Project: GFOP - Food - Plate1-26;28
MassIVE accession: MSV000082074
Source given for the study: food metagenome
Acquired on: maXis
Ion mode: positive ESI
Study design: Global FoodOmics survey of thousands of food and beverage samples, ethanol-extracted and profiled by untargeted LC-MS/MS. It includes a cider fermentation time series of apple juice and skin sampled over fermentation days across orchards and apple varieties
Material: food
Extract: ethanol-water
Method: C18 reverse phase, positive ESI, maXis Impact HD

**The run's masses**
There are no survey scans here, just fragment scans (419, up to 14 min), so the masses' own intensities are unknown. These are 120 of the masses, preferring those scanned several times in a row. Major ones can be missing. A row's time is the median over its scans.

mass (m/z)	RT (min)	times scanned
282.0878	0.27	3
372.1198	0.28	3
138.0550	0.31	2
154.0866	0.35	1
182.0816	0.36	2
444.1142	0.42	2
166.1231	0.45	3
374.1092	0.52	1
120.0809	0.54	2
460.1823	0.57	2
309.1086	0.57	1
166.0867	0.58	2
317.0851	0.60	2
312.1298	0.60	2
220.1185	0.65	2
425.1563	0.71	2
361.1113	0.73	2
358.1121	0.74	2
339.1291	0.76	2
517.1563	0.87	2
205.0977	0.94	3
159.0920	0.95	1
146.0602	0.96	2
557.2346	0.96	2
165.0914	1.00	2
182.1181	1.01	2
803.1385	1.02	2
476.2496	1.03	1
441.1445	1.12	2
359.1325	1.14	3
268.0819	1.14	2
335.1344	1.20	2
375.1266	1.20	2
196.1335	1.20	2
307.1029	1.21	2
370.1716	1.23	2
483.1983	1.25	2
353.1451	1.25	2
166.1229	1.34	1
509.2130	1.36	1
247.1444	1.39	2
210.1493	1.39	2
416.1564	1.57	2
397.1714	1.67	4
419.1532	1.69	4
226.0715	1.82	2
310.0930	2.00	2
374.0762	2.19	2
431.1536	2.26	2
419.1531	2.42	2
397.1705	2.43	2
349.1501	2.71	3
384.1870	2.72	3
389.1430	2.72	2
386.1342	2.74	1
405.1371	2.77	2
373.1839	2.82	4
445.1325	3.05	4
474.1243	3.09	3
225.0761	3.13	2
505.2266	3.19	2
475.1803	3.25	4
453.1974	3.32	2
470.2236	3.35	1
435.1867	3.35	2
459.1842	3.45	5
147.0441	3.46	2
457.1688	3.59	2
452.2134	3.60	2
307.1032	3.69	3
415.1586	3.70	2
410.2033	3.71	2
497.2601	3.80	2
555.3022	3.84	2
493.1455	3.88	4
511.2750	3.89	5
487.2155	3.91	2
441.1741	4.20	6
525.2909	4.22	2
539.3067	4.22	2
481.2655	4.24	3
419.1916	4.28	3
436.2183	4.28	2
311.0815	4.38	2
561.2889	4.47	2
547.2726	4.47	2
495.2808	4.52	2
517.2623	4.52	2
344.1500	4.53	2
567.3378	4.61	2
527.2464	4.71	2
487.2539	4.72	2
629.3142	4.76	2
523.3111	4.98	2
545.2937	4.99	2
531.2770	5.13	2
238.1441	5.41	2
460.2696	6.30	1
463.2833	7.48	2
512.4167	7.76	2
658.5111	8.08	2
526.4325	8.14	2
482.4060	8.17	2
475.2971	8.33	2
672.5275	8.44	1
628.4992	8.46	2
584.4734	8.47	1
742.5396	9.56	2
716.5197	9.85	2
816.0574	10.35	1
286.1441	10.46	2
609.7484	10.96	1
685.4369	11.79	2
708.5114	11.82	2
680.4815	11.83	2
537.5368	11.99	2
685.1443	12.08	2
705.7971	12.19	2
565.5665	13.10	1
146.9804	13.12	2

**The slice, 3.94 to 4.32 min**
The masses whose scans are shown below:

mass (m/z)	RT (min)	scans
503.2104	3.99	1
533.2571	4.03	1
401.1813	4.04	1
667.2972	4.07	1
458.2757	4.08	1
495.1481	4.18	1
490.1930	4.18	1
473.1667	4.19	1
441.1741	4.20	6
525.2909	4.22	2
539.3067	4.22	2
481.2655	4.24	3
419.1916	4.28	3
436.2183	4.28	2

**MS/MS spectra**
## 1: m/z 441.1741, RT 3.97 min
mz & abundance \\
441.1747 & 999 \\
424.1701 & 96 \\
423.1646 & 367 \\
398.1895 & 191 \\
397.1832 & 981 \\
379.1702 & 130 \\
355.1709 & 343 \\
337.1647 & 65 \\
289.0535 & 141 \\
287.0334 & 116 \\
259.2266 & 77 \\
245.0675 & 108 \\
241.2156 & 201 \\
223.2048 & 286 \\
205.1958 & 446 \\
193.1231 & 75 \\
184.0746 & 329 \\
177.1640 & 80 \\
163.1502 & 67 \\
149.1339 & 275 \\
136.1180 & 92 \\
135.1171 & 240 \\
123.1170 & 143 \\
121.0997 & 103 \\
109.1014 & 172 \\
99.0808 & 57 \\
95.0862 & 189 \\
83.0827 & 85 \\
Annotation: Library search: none. No confident formula. Precursor loses CO2 to 397.1832. Low-mass fragments fit 135.1171 C10H15+, 123.1170 C9H15+, 109.1014 C8H13+, 99.0808 C6H11O+.

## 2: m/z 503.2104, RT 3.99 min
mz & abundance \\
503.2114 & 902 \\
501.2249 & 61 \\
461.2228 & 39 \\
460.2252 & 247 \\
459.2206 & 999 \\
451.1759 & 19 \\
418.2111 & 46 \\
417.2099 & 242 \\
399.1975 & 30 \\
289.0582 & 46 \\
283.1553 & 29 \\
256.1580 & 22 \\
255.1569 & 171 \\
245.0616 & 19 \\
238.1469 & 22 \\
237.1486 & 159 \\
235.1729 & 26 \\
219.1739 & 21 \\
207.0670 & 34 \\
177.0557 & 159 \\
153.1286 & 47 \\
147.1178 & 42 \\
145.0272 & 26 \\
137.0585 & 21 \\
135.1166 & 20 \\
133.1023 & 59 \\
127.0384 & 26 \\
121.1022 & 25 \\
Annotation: C21H36NaO12+; most likely C21H36O12 as [M+Na]+. No structure assigned.
Annotated peaks:
133.1023 C10H13+
147.1178 C11H15+
177.0557 C10H9O3+
237.1486 C14H21O3+
255.1569 C12H24NaO4+
417.2099 C18H34NaO9+
459.2206 C20H36NaO10+
503.2114 C21H36NaO12+ precursor

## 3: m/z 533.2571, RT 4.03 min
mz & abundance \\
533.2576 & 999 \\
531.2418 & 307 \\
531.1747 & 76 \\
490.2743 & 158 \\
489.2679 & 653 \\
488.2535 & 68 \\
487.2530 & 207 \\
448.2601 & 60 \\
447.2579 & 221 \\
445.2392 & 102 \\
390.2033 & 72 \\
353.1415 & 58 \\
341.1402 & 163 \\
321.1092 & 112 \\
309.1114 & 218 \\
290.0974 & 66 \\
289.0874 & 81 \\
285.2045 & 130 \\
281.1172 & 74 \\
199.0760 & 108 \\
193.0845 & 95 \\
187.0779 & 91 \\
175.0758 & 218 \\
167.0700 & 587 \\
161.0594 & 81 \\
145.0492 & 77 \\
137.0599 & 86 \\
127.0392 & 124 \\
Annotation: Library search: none. No confident formula. Low-mass fragments fit 137.0599 C8H9O2+, 127.0392 C6H7O3+.

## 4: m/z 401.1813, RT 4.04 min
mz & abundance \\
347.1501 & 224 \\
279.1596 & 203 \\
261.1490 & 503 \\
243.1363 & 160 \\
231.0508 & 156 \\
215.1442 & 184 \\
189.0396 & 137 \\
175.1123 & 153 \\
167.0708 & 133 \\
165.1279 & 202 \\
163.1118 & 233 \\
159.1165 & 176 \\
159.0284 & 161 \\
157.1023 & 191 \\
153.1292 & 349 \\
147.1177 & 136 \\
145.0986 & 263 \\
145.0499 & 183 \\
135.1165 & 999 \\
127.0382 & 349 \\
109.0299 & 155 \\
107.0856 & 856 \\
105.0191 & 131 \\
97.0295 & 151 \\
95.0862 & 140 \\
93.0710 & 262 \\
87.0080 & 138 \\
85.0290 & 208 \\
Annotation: Ion formula C19H29O9+; adduct and structure open.
Annotated peaks:
85.0290 C4H5O2+
87.0080 C3H3O3+
95.0862 C7H11+
97.0295 C5H5O2+
105.0191 C3H5O4+
107.0856 C8H11+
127.0382 C6H7O3+
135.1165 C10H15+
145.0499 C6H9O4+
147.1177 C11H15+
157.1023 C12H13+
159.0284 C6H7O5+
159.1165 C12H15+
163.1118 C11H15O+
165.1279 C11H17O+
167.0708 C9H11O3+
175.1123 C12H15O+
189.0396 C7H9O6+
215.1442 C15H19O+
231.0508 C9H11O7+
261.1490 C16H21O3+
279.1596 C16H23O4+
347.1501 C19H23O6+

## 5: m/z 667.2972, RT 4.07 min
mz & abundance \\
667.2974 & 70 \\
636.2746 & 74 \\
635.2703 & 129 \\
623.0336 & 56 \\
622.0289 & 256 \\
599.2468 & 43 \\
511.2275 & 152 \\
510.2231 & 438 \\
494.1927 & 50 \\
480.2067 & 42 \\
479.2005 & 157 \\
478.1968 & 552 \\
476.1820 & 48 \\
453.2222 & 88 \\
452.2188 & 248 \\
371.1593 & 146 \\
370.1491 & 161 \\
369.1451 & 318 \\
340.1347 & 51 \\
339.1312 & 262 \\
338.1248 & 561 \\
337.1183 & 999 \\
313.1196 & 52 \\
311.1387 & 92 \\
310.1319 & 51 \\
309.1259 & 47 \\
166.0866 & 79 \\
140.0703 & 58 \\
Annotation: C34H43N4O10+; most likely C34H42N4O10 as [M+H]+. No structure assigned.
Annotated peaks:
140.0703 C7H10NO2+
166.0866 C9H12NO2+
311.1387 C18H19N2O3+
313.1196 C17H17N2O4+
337.1183 C19H17N2O4+
338.1248 C16H20NO7+
339.1312 C14H19N4O6+
369.1451 C20H21N2O5+
370.1491 C17H24NO8+
452.2188 C25H30N3O5+
476.1820 C26H26N3O6+
478.1968 C26H28N3O6+
494.1927 C26H28N3O7+
510.2231 C27H32N3O7+
635.2703 C33H39N4O9+
667.2974 C34H43N4O10+ precursor
Chance of each structure for C34H42N4O10 [M+H]+:
COC(=O)C1C(=O)c2c([nH]c(CC3NC(=O)C(C)=C3CCO)c2C)C1c1[nH]c(CC2NC(=O)C(C(O)CO)=C2C)c(C)c1CCC(=O)O (in silico), p=16%
not listed, p=84%

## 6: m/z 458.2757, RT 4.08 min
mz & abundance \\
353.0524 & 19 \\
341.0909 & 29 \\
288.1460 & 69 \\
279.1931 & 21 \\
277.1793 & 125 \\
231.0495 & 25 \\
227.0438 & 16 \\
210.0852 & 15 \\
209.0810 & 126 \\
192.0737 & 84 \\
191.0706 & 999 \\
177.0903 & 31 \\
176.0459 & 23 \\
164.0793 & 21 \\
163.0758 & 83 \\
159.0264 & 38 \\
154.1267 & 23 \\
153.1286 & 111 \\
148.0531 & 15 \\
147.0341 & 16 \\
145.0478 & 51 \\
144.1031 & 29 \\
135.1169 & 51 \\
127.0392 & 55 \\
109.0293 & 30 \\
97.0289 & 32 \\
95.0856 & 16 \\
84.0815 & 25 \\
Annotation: Tentative composition C23H40NO8+.
Annotated peaks:
127.0392 C6H7O3+
135.1169 C10H15+
163.0758 C10H11O2+
191.0706 C11H11O3+
209.0810 C11H13O4+
277.1793 C17H25O3+

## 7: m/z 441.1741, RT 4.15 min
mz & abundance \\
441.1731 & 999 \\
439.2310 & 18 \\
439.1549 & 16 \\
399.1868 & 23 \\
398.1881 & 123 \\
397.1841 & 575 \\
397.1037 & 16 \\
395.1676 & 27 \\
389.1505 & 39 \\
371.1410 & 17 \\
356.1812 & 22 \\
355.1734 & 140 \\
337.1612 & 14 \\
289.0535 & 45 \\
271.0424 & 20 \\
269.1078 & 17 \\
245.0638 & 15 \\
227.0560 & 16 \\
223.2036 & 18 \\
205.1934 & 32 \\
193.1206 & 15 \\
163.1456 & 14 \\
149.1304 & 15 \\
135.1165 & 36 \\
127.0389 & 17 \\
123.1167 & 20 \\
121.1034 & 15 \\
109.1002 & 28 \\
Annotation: C19H30NaO10+; most likely C19H30O10 as [M+Na]+. No structure assigned.
Annotated peaks:
135.1165 C10H15+
289.0535 C9H14NaO9+
355.1734 C16H28NaO7+
395.1676 C18H28NaO8+
397.1841 C18H30NaO8+
441.1731 C19H30NaO10+ precursor

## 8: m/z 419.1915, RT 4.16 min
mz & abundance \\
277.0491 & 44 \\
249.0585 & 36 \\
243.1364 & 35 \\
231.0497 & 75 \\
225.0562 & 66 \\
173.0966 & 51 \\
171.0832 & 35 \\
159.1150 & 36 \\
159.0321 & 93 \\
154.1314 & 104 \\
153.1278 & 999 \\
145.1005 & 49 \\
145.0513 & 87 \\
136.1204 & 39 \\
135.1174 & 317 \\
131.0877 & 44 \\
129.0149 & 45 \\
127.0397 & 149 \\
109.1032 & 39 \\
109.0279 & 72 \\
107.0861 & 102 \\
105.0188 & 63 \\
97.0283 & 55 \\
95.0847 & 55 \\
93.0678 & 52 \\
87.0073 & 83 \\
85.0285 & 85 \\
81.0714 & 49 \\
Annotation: Comes out with scan 7, and together they fit one molecule, C19H30O10, as [M+Na]+ there and [M+H]+ here. So this ion is probably C19H31O10+.
Annotated peaks:
85.0285 C4H5O2+
87.0073 C3H3O3+
95.0847 C7H11+
97.0283 C5H5O2+
105.0188 C3H5O4+
107.0861 C8H11+
109.0279 C6H5O2+
127.0397 C6H7O3+
135.1174 C10H15+
145.1005 C11H13+
153.1278 C10H17O+
173.0966 C12H13O+
231.0497 C9H11O7+

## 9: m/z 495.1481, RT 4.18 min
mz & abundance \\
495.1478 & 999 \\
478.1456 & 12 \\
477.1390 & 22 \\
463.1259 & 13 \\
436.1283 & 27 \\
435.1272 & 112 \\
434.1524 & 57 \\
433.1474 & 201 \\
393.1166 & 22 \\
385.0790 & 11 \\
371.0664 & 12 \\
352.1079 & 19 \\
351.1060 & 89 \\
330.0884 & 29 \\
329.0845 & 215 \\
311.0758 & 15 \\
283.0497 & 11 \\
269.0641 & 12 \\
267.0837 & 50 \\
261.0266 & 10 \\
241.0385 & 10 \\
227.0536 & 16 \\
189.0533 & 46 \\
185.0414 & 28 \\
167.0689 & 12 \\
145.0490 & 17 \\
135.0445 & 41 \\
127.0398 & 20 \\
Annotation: C21H28NaO12+; most likely C21H28O12 as [M+Na]+. No structure assigned. Class: Saccharolipids.
Annotated peaks:
127.0398 C6H7O3+
135.0445 C8H7O2+
145.0490 C6H9O4+
167.0689 C7H12NaO3+
185.0414 C6H10NaO5+
189.0533 C9H10NaO3+
227.0536 C8H12NaO6+
267.0837 C11H16NaO6+
269.0641 C10H14NaO7+
311.0758 C14H15O8+
329.0845 C12H18NaO9+
351.1060 C15H20NaO8+
393.1166 C17H22NaO9+
433.1474 C20H26NaO9+
435.1272 C19H24NaO10+
495.1478 C21H28NaO12+ precursor

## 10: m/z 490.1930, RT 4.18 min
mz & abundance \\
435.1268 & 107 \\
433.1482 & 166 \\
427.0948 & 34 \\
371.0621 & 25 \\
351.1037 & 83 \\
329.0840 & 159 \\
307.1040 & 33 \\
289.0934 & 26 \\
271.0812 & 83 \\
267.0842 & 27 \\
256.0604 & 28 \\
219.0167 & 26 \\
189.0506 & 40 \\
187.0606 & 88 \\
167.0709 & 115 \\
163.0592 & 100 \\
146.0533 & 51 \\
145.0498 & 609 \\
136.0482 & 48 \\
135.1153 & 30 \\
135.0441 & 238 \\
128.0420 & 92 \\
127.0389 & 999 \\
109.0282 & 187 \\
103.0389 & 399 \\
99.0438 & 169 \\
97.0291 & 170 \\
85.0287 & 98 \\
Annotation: Comes out with scan 9, and the two masses fit one molecule, C21H28O12, as [M+Na]+ there and [M+NH4]+ here. That would make the ion C21H32NO12+.
Annotated peaks:
85.0287 C4H5O2+
97.0291 C5H5O2+
99.0438 C5H7O2+
103.0389 C4H7O3+
109.0282 C6H5O2+
127.0389 C6H7O3+
135.0441 C8H7O2+
145.0498 C6H9O4+
167.0709 C9H11O3+
187.0606 C8H11O5+
271.0812 C12H15O7+

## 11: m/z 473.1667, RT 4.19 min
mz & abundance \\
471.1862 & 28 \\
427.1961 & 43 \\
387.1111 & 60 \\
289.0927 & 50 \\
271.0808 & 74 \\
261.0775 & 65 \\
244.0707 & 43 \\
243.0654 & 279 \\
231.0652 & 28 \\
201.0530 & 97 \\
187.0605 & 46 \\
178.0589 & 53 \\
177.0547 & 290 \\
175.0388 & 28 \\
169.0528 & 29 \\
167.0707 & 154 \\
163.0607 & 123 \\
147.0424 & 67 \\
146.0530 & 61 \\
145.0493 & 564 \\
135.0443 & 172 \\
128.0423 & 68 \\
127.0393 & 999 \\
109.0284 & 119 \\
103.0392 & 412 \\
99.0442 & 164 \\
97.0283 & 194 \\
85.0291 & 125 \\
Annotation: Comes out with scan 9, and together they fit one molecule, C21H28O12, as [M+Na]+ there and [M+H]+ here. That would make the ion C21H29O12+.
Annotated peaks:
85.0291 C4H5O2+
97.0283 C5H5O2+
99.0442 C5H7O2+
103.0392 C4H7O3+
109.0284 C6H5O2+
127.0393 C6H7O3+
135.0443 C8H7O2+
145.0493 C6H9O4+
163.0607 C6H11O5+
167.0707 C9H11O3+
177.0547 C10H9O3+
187.0605 C8H11O5+
243.0654 C14H11O4+
271.0808 C12H15O7+
289.0927 C12H17O8+

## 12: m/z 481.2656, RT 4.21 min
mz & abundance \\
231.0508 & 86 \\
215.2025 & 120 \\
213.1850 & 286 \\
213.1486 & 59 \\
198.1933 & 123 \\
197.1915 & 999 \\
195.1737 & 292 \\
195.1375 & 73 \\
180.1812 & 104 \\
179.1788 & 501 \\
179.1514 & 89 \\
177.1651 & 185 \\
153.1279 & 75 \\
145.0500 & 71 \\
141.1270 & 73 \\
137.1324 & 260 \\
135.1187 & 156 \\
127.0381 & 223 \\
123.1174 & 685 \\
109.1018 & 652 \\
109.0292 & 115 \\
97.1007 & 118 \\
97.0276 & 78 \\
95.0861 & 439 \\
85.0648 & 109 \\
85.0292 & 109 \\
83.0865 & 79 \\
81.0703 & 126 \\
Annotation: Ion formula C22H41O11+; adduct and structure open.
Annotated peaks:
81.0703 C6H9+
83.0865 C6H11+
85.0292 C4H5O2+
85.0648 C5H9O+
95.0861 C7H11+
97.0276 C5H5O2+
97.1007 C7H13+
109.0292 C6H5O2+
109.1018 C8H13+
123.1174 C9H15+
127.0381 C6H7O3+
137.1324 C10H17+
141.1270 C9H17O+
145.0500 C6H9O4+
153.1279 C10H17O+
179.1788 C13H23+
195.1375 C12H19O2+
195.1737 C13H23O+
213.1486 C12H21O3+
213.1850 C13H25O2+
231.0508 C9H11O7+

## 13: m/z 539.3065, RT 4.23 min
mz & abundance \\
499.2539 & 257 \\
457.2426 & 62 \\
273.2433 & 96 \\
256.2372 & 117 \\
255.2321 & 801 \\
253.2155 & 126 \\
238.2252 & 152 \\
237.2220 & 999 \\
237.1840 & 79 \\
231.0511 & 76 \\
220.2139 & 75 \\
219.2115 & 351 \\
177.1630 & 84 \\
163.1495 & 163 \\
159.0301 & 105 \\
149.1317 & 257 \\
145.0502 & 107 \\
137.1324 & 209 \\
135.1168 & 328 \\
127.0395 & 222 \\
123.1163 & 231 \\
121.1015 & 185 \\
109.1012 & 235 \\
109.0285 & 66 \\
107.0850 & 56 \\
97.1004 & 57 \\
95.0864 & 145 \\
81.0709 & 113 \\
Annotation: C25H47O12+; most likely C25H46O12 as [M+H]+. No structure assigned.
Annotated peaks:
81.0709 C6H9+
95.0864 C7H11+
97.1004 C7H13+
107.0850 C8H11+
109.0285 C6H5O2+
109.1012 C8H13+
121.1015 C9H13+
123.1163 C9H15+
127.0395 C6H7O3+
135.1168 C10H15+
137.1324 C10H17+
145.0502 C6H9O4+
149.1317 C11H17+
219.2115 C16H27+
231.0511 C9H11O7+
237.2220 C16H29O+
255.2321 C16H31O2+
273.2433 C16H33O3+
457.2426 C23H37O9+

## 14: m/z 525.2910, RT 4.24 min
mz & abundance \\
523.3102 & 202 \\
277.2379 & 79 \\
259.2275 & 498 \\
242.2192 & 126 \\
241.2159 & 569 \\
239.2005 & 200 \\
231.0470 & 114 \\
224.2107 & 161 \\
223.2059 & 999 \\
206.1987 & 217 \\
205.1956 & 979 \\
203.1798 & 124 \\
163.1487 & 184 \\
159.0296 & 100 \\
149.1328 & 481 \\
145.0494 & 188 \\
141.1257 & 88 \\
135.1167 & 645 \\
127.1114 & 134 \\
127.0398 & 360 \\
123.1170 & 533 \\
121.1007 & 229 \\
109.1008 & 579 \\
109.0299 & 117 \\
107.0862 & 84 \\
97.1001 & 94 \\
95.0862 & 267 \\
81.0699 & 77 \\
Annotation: Tentative composition C24H45O12+.
Annotated peaks:
81.0699 C6H9+
95.0862 C7H11+
107.0862 C8H11+
109.1008 C8H13+
121.1007 C9H13+
123.1170 C9H15+
127.0398 C6H7O3+
127.1114 C8H15O+
135.1167 C10H15+
145.0494 C6H9O4+
149.1328 C11H17+
159.0296 C6H7O5+
163.1487 C12H19+
203.1798 C15H23+
205.1956 C15H25+
223.2059 C15H27O+
239.2005 C15H27O2+
241.2159 C15H29O2+
259.2275 C15H31O3+
277.2379 C15H33O4+

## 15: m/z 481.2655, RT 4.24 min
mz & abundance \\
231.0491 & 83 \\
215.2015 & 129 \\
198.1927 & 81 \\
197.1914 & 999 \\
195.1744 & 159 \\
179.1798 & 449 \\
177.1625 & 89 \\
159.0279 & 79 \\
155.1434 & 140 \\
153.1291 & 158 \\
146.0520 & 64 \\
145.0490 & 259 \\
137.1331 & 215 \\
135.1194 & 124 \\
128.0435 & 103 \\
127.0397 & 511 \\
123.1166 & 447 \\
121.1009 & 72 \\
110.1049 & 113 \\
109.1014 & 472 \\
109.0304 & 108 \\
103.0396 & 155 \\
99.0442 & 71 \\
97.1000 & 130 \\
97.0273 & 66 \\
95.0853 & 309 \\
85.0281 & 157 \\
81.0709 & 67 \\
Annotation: Ion formula C22H41O11+; adduct and structure open.
Annotated peaks:
81.0709 C6H9+
85.0281 C4H5O2+
95.0853 C7H11+
99.0442 C5H7O2+
103.0396 C4H7O3+
109.1014 C8H13+
121.1009 C9H13+
123.1166 C9H15+
127.0397 C6H7O3+
137.1331 C10H17+
145.0490 C6H9O4+
155.1434 C10H19O+
179.1798 C13H23+
195.1744 C13H23O+
215.2015 C13H27O2+

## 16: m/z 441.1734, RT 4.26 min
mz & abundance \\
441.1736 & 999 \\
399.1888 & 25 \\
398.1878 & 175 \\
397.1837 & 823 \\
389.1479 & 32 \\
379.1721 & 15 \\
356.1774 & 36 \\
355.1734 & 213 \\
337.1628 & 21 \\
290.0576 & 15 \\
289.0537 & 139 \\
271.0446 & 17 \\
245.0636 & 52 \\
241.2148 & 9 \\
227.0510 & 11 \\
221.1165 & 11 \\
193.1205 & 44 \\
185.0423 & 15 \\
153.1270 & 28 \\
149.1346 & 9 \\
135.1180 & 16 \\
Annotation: C19H30NaO10+; most likely C19H30O10 as [M+Na]+. No structure assigned.
Annotated peaks:
193.1205 C10H18NaO2+
245.0636 C8H14NaO7+
289.0537 C9H14NaO9+
355.1734 C16H28NaO7+
397.1837 C18H30NaO8+
441.1736 C19H30NaO10+ precursor

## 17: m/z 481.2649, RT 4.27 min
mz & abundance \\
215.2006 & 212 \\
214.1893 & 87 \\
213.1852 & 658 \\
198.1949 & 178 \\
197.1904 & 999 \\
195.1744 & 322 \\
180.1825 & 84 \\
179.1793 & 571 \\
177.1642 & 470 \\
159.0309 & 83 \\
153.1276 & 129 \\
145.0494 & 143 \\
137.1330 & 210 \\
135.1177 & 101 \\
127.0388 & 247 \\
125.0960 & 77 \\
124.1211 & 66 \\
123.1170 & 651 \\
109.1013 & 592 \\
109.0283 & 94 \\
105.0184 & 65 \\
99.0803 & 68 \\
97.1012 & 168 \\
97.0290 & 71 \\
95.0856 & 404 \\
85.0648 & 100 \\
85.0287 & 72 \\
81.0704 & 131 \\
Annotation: Ion formula C22H41O11+; adduct and structure open.
Annotated peaks:
81.0704 C6H9+
85.0287 C4H5O2+
85.0648 C5H9O+
95.0856 C7H11+
97.0290 C5H5O2+
97.1012 C7H13+
99.0803 C6H11O+
105.0184 C3H5O4+
109.0283 C6H5O2+
109.1013 C8H13+
123.1170 C9H15+
125.0960 C8H13O+
127.0388 C6H7O3+
135.1177 C10H15+
137.1330 C10H17+
145.0494 C6H9O4+
153.1276 C10H17O+
177.1642 C13H21+
179.1793 C13H23+
195.1744 C13H23O+
197.1904 C13H25O+
213.1852 C13H25O2+
215.2006 C13H27O2+

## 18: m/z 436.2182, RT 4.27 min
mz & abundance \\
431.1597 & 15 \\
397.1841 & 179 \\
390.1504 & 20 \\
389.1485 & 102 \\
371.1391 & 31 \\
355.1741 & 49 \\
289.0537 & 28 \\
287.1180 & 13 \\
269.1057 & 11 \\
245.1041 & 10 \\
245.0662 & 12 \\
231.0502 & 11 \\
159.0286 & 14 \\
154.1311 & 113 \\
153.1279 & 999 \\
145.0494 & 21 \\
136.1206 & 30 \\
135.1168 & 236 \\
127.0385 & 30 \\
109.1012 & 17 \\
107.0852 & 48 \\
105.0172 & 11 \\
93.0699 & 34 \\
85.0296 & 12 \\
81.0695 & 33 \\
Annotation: C19H34NO10+; most likely C19H30O10 as [M+NH4]+. No structure assigned.
Annotated peaks:
107.0852 C8H11+
135.1168 C10H15+
153.1279 C10H17O+

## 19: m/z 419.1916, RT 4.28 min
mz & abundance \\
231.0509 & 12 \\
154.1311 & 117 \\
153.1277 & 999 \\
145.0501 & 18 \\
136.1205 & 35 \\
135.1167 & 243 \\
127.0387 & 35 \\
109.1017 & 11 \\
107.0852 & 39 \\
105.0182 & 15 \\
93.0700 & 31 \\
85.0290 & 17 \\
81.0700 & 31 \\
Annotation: Comes out with scan 7, and the two masses fit one molecule, C19H30O10, as [M+Na]+ there and [M+H]+ here. The ion is then C19H31O10+.
Annotated peaks:
135.1167 C10H15+
153.1277 C10H17O+

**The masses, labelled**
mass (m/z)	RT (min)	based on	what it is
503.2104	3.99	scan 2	probably C21H36O12 [M+Na]+
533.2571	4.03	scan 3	not assigned
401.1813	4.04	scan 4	C19H29O9+
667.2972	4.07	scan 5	probably C34H42N4O10 [M+H]+
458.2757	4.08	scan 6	tentatively C23H40NO8+
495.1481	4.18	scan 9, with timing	probably [M+Na]+ of the molecule that gives 473.1667 (C21H28O12)
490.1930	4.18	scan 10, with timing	probably [M+NH4]+ of the molecule that gives 473.1667 (C21H28O12)
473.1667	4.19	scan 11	probably C21H28O12 [M+H]+
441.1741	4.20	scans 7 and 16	probably C19H30O10 [M+Na]+
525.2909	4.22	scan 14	tentatively C24H45O12+
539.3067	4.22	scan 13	probably C25H46O12 [M+H]+
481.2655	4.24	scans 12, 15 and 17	C22H41O11+
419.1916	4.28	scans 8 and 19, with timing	probably [M+H]+ of the molecule that gives 436.2183 (C19H30O10)
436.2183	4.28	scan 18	probably C19H30O10 [M+NH4]+

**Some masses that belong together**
- At 4.19 min, 3 masses probably come from one molecule, C21H28O12: 473.1667 [M+H]+, 495.1481 [M+Na]+ and 490.1930 [M+NH4]+.
- At 4.28 min, 2 masses probably come from one molecule, C19H30O10: 436.2183 [M+NH4]+ and 419.1916 [M+H]+.